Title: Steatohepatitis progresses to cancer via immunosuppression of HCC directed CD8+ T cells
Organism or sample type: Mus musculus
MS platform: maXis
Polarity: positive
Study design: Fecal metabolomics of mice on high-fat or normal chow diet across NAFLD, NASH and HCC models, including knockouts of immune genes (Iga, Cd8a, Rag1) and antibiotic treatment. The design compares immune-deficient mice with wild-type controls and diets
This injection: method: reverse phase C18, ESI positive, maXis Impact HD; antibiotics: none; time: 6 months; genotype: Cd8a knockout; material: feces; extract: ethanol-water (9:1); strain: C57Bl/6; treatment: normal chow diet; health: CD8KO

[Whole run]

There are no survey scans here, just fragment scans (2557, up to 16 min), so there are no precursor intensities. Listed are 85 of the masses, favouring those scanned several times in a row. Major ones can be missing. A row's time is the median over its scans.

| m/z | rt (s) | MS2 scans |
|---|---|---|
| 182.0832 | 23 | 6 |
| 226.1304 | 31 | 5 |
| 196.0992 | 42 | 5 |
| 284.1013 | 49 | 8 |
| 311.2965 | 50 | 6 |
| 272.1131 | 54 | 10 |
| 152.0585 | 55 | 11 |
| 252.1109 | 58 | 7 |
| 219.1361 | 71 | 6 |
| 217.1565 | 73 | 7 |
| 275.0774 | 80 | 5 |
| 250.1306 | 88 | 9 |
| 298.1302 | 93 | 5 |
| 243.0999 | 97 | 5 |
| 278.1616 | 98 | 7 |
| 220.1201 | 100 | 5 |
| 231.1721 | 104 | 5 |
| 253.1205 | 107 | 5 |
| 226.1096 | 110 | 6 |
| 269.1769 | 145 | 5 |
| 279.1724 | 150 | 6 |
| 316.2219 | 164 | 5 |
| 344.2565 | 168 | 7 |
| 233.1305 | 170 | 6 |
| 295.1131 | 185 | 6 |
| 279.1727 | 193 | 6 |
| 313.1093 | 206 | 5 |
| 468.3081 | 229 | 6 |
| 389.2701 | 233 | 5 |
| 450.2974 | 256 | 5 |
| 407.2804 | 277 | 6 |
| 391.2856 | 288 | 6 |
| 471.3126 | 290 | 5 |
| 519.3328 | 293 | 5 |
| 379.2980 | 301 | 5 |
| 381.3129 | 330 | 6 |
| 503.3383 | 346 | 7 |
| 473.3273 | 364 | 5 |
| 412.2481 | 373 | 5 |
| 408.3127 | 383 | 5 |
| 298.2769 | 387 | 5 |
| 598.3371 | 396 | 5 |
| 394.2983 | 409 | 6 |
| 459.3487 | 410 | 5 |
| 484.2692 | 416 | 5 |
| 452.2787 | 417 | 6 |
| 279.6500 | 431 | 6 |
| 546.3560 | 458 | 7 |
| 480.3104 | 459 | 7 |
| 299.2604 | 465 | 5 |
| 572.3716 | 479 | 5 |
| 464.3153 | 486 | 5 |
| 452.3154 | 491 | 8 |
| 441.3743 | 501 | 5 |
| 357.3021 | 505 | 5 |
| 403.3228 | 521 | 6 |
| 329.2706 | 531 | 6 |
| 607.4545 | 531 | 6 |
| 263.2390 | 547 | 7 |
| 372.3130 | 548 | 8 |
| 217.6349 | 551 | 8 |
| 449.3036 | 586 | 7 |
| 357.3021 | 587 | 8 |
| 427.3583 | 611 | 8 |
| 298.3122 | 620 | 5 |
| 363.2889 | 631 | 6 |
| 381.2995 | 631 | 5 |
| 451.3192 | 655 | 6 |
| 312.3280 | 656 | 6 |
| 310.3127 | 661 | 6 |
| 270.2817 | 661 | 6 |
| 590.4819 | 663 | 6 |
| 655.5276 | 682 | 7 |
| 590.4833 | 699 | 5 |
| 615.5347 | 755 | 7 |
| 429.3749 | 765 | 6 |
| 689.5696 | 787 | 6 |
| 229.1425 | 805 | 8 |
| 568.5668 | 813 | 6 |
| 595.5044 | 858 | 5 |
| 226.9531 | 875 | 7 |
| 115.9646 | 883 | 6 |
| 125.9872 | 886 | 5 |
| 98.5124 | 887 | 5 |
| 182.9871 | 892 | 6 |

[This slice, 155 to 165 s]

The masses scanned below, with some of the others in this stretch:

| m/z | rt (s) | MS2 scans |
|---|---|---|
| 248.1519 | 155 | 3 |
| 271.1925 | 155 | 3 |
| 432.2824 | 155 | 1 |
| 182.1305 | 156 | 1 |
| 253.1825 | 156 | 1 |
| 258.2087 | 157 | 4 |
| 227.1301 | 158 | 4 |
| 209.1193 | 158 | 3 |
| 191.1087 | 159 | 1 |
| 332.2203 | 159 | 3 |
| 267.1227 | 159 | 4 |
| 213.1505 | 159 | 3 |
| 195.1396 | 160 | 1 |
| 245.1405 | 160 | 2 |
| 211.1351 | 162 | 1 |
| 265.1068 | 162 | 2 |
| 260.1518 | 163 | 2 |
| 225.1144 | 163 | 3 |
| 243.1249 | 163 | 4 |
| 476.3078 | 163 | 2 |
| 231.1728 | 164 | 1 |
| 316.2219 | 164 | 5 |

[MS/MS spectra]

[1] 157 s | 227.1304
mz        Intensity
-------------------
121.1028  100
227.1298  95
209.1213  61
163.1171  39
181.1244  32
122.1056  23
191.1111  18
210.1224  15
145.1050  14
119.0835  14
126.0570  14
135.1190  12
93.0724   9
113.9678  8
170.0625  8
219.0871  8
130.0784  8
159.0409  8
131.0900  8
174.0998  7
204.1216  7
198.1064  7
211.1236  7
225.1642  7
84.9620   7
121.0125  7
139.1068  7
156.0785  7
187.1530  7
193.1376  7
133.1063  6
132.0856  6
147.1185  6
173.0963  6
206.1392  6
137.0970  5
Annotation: Composition C12H19O4+; not identified further. This scan alone may not settle the call.

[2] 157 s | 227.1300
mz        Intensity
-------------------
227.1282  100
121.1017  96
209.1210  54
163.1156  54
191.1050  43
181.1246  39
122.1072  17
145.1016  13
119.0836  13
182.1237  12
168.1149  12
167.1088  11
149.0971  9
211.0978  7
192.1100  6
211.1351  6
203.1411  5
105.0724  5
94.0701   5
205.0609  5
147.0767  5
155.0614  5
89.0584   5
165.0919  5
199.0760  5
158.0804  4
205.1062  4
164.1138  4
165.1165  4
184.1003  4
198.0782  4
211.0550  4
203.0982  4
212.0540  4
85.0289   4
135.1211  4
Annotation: Composition C12H19O4+; not identified further. This scan alone may not settle the call.

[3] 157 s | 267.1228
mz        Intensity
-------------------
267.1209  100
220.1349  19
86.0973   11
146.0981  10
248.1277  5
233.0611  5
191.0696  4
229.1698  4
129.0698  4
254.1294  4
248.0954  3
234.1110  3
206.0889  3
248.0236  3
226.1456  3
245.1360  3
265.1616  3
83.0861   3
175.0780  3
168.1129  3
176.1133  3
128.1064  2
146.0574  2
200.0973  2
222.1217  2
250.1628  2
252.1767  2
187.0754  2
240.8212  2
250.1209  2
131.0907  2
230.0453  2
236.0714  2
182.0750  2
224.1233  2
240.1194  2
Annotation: By mass alone: 146.0981 C10H12N+, 86.0973 C5H12N+, 83.0861 C6H11+. Often a marker: 86.0973 (leucine or isoleucine immonium); isomers are possible. No formula scored well. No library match.

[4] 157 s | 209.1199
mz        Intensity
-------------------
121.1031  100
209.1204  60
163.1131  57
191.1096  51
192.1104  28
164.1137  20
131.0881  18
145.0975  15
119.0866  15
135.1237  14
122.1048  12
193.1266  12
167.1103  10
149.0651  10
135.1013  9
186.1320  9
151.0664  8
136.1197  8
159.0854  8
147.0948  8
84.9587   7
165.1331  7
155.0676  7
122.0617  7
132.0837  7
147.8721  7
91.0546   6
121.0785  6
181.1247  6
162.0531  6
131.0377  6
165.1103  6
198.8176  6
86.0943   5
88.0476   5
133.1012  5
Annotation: Composition C12H17O3+; not identified further. This scan alone may not settle the call.

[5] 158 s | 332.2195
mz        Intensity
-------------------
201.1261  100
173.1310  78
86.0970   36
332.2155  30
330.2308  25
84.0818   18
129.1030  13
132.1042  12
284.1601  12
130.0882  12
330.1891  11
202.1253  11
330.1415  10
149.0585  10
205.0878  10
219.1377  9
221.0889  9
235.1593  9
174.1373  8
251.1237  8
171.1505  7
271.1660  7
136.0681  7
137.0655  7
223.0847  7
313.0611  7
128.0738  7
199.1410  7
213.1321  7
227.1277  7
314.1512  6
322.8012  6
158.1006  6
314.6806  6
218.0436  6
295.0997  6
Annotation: Likely formula C15H29N3O5 ([M+H]+, ion C15H30N3O5+). This scan alone may not settle the call.
Assigned peaks: 84.0818 = C5H10N+; 86.0970 = C5H12N+; 129.1030 = C6H13N2O+; 130.0882 = C6H12NO2+; 171.1505 = C9H19N2O+; 173.1310 = C8H17N2O2+; 201.1261 = C9H17N2O3+; 202.1253 = C13H16NO+; 271.1660 = C13H23N2O4+; 284.1601 = C13H22N3O4+

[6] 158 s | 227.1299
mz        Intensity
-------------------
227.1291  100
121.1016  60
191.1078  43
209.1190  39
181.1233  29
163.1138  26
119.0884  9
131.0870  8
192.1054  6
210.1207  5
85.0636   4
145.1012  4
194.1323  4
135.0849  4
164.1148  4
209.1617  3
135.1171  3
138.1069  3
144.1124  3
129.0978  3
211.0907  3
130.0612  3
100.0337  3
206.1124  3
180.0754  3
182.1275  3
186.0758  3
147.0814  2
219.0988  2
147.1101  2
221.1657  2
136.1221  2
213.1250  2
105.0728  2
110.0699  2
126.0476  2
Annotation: Likely formula C12H18O4 ([M+H]+, ion C12H19O4+).
Assigned peaks: 121.1016 = C9H13+; 131.0870 = C10H11+; 135.1171 = C10H15+; 145.1012 = C11H13+; 147.0814 = C10H11O+; 163.1138 = C11H15O+; 181.1233 = C11H17O2+; 191.1078 = C12H15O2+; 209.1190 = C12H17O3+; 227.1291 = C12H19O4+ precursor
Ranked candidates for C12H18O4 [M+H]+: O=C(O)CC1CCC2C(CC(=O)O)CCC12: 0.12; 2-[3-(carboxymethyl)-2-bicyclo[2.2.2]octanyl]acetic acid, O=C(O)CC1C2CCC(CC2)C1CC(=O)O: 0.06; not listed: 0.82

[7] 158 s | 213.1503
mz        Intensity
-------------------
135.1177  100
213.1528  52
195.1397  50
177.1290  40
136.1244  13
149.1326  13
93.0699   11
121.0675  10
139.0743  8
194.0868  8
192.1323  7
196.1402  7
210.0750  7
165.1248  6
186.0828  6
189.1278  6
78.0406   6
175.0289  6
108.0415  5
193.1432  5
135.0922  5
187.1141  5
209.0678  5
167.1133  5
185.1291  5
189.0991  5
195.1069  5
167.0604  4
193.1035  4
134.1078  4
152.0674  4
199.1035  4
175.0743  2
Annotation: Losses from the precursor: H2O to 195.1397, 2 H2O to 177.1290. Tentative formulas, best first: C12H21O3+ 0.92. Assuming C12H21O3+: fragments: 195.1397 C12H19O2+, 177.1290 C12H17O+, 149.1326 C11H17+, 135.1177 C10H15+, 93.0699 C7H9+. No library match.

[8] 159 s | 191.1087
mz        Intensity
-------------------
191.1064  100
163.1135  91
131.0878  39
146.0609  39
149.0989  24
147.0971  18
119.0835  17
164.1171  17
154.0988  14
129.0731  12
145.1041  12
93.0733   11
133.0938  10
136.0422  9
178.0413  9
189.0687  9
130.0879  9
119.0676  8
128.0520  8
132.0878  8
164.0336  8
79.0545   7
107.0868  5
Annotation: Elutes with scan 6, and the two masses fit one molecule, C12H18O4, as [M+H]+ there and [M+H-2H2O]+ here. The ion is then C12H15O2+.

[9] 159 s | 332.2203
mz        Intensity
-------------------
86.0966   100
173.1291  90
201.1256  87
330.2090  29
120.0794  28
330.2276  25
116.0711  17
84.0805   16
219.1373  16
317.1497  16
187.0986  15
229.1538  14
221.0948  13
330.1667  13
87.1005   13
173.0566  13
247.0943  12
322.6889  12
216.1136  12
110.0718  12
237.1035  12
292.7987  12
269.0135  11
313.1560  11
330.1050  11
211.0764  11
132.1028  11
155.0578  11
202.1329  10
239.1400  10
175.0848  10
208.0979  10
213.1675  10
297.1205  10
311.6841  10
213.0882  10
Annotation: By mass alone: 116.0711 C5H10NO2+, 86.0966 C5H12N+, 84.0805 C5H10N+. Often a marker: 86.0966 (leucine or isoleucine immonium), 84.0805 (lysine or pipecolate immonium); isomers are possible. No formula scored well. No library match.

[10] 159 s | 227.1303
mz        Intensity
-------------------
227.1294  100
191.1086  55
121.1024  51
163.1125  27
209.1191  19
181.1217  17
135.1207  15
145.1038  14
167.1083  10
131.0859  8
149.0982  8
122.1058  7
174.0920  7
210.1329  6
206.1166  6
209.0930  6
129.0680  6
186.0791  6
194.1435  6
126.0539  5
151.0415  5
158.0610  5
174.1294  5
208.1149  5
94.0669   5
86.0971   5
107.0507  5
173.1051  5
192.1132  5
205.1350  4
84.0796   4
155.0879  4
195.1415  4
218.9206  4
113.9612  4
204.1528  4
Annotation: Ion formula probably C12H19O4+.
Assigned peaks: 107.0507 = C7H7O+; 121.1024 = C9H13+; 131.0859 = C10H11+; 149.0982 = C10H13O+; 155.0879 = C12H11+; 163.1125 = C11H15O+; 167.1083 = C10H15O2+; 181.1217 = C11H17O2+; 191.1086 = C12H15O2+; 209.1191 = C12H17O3+; 227.1294 = C12H19O4+ precursor

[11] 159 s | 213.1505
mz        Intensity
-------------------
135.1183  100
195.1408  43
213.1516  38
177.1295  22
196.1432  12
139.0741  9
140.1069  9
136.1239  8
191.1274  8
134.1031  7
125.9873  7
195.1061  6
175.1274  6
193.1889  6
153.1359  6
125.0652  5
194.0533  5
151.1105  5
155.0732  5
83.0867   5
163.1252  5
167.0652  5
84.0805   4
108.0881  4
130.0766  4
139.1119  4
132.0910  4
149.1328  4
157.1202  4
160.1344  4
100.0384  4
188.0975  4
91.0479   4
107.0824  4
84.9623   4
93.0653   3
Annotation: Likely formula C12H20O3 ([M+H]+, ion C12H21O3+). This scan alone may not settle the call.
Assigned peaks: 83.0867 = C6H11+; 135.1183 = C10H15+; 139.1119 = C9H15O+; 149.1328 = C11H17+; 177.1295 = C12H17O+; 195.1408 = C12H19O2+; 213.1516 = C12H21O3+ precursor
Ranked candidates for C12H20O3 [M+H]+: cucurbic acid, CCC=CCC1C(O)CCC1CC(=O)O: 0.39; CCC=CCC1CCC(O)C1CC(=O)O: 0.03; not listed: 0.58

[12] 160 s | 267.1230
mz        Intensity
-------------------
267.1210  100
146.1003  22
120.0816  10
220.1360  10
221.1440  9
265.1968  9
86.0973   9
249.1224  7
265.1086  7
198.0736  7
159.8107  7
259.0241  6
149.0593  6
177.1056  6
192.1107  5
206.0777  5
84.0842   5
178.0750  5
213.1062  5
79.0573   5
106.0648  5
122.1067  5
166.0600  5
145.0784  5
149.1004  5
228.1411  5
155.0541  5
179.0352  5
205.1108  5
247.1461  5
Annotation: By mass alone: 120.0816 C8H10N+, 86.0973 C5H12N+. Often a marker: 120.0816 (phenylalanine immonium), 86.0973 (leucine or isoleucine immonium); isomers are possible. No formula scored well. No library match.

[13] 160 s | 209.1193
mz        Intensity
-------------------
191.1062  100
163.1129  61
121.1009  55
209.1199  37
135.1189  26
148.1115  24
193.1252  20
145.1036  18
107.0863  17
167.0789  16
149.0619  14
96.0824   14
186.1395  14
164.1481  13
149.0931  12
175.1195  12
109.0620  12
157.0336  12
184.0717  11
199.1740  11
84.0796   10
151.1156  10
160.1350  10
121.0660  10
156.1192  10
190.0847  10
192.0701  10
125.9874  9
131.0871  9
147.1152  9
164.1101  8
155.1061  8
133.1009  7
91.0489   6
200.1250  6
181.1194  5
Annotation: Appears at about the same time as scan 6, and the two masses fit one molecule, C12H18O4, as [M+H]+ there and [M+H-H2O]+ here. Going by this scan only: Losses from the precursor: CH2O2 to 163.1129, CH2O2 + H2O to 145.1036, C2H2O3 to 135.1189. By mass alone: 135.1189 C10H15+, 131.0871 C10H11+, 107.0863 C8H11+. No formula scored well. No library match.

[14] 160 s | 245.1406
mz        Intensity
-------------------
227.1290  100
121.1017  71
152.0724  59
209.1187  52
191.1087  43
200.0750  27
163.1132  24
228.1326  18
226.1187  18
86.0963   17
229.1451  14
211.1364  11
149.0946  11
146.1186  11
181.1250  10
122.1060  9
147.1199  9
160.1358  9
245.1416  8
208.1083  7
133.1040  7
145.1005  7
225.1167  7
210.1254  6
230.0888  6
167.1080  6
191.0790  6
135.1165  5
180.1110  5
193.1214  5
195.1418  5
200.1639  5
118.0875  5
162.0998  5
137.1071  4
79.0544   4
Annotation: Losses from the precursor: 2 H2O to 209.1187, 3 H2O to 191.1087. By mass alone: 86.0963 C5H12N+. Often a marker: 86.0963 (leucine or isoleucine immonium); isomers are possible. No formula scored well. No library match.

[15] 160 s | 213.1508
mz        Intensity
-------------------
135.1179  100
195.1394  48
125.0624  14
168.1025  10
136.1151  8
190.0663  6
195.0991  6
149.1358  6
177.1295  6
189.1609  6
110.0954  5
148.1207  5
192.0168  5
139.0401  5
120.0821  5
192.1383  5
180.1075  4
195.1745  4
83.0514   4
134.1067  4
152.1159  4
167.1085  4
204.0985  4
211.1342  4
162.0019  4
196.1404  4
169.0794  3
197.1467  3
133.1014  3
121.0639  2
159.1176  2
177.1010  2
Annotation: Likely formula C12H20O3 ([M+H]+, ion C12H21O3+). This scan alone may not settle the call.
Assigned peaks: 135.1179 = C10H15+; 177.1295 = C12H17O+; 195.1394 = C12H19O2+
Ranked candidates for C12H20O3 [M+H]+: cucurbic acid, CCC=CCC1C(O)CCC1CC(=O)O: 0.39; CCC=CCC1CCC(O)C1CC(=O)O: 0.03; not listed: 0.58

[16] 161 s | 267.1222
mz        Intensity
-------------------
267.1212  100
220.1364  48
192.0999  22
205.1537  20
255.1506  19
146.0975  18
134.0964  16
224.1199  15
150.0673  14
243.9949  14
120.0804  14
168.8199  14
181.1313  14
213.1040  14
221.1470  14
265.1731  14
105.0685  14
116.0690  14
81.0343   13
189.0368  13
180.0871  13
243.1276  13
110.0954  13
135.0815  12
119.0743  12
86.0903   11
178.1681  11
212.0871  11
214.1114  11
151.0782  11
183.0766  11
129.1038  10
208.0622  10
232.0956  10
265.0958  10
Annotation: Losses from the precursor: C5H8O4 to 135.0815, C6H10O5 to 105.0685. By mass alone: 146.0975 C10H12N+. No formula scored well. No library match.

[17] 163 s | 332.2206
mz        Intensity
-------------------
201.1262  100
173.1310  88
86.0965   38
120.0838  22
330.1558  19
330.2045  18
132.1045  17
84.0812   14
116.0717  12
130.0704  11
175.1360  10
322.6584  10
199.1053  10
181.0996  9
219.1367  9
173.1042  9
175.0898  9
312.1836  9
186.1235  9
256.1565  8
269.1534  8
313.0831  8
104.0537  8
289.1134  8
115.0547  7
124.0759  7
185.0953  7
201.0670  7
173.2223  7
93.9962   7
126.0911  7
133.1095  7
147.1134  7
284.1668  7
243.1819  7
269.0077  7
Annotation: Likely formula C15H29N3O5 ([M+H]+, ion C15H30N3O5+). This scan alone may not settle the call.
Assigned peaks: 84.0812 = C5H10N+; 86.0965 = C5H12N+; 115.0547 = C9H7+; 116.0717 = C5H10NO2+; 124.0759 = C7H10NO+; 126.0911 = C7H12NO+; 147.1134 = C6H15N2O2+; 173.1310 = C8H17N2O2+; 181.0996 = C9H13N2O2+; 186.1235 = C8H16N3O2+; 201.1262 = C9H17N2O3+; 219.1367 = C9H19N2O4+; 256.1565 = C13H22NO4+; 269.1534 = C13H21N2O4+

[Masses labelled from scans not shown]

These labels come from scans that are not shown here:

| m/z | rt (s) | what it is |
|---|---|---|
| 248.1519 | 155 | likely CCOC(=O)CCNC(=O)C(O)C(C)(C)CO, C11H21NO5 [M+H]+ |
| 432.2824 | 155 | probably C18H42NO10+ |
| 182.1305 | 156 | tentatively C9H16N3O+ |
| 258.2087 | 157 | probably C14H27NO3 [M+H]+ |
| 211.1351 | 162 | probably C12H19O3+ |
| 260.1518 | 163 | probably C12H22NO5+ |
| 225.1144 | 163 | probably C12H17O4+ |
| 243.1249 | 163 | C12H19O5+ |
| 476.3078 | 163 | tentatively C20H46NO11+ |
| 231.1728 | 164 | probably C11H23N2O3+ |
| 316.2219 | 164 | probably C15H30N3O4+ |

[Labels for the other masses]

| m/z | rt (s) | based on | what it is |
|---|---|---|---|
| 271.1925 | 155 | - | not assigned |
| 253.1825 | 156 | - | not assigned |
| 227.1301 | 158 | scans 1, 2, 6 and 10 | probably C12H18O4 [M+H]+ |
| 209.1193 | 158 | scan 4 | probably C12H17O3+ |
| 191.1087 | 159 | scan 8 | probably C12H15O2+ |
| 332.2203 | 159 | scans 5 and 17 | probably C15H29N3O5 [M+H]+ |
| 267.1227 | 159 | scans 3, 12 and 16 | not assigned |
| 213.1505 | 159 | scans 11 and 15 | probably C12H20O3 [M+H]+ |
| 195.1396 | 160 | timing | probably [M+H-H2O]+ of the molecule that gives 213.1505 (C12H20O3) |
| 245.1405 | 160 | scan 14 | not assigned |
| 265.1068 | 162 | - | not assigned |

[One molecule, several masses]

- At 159 s, 2 masses probably come from one molecule, C12H20O3: 213.1505 [M+H]+ and 195.1396 [M+H-H2O]+.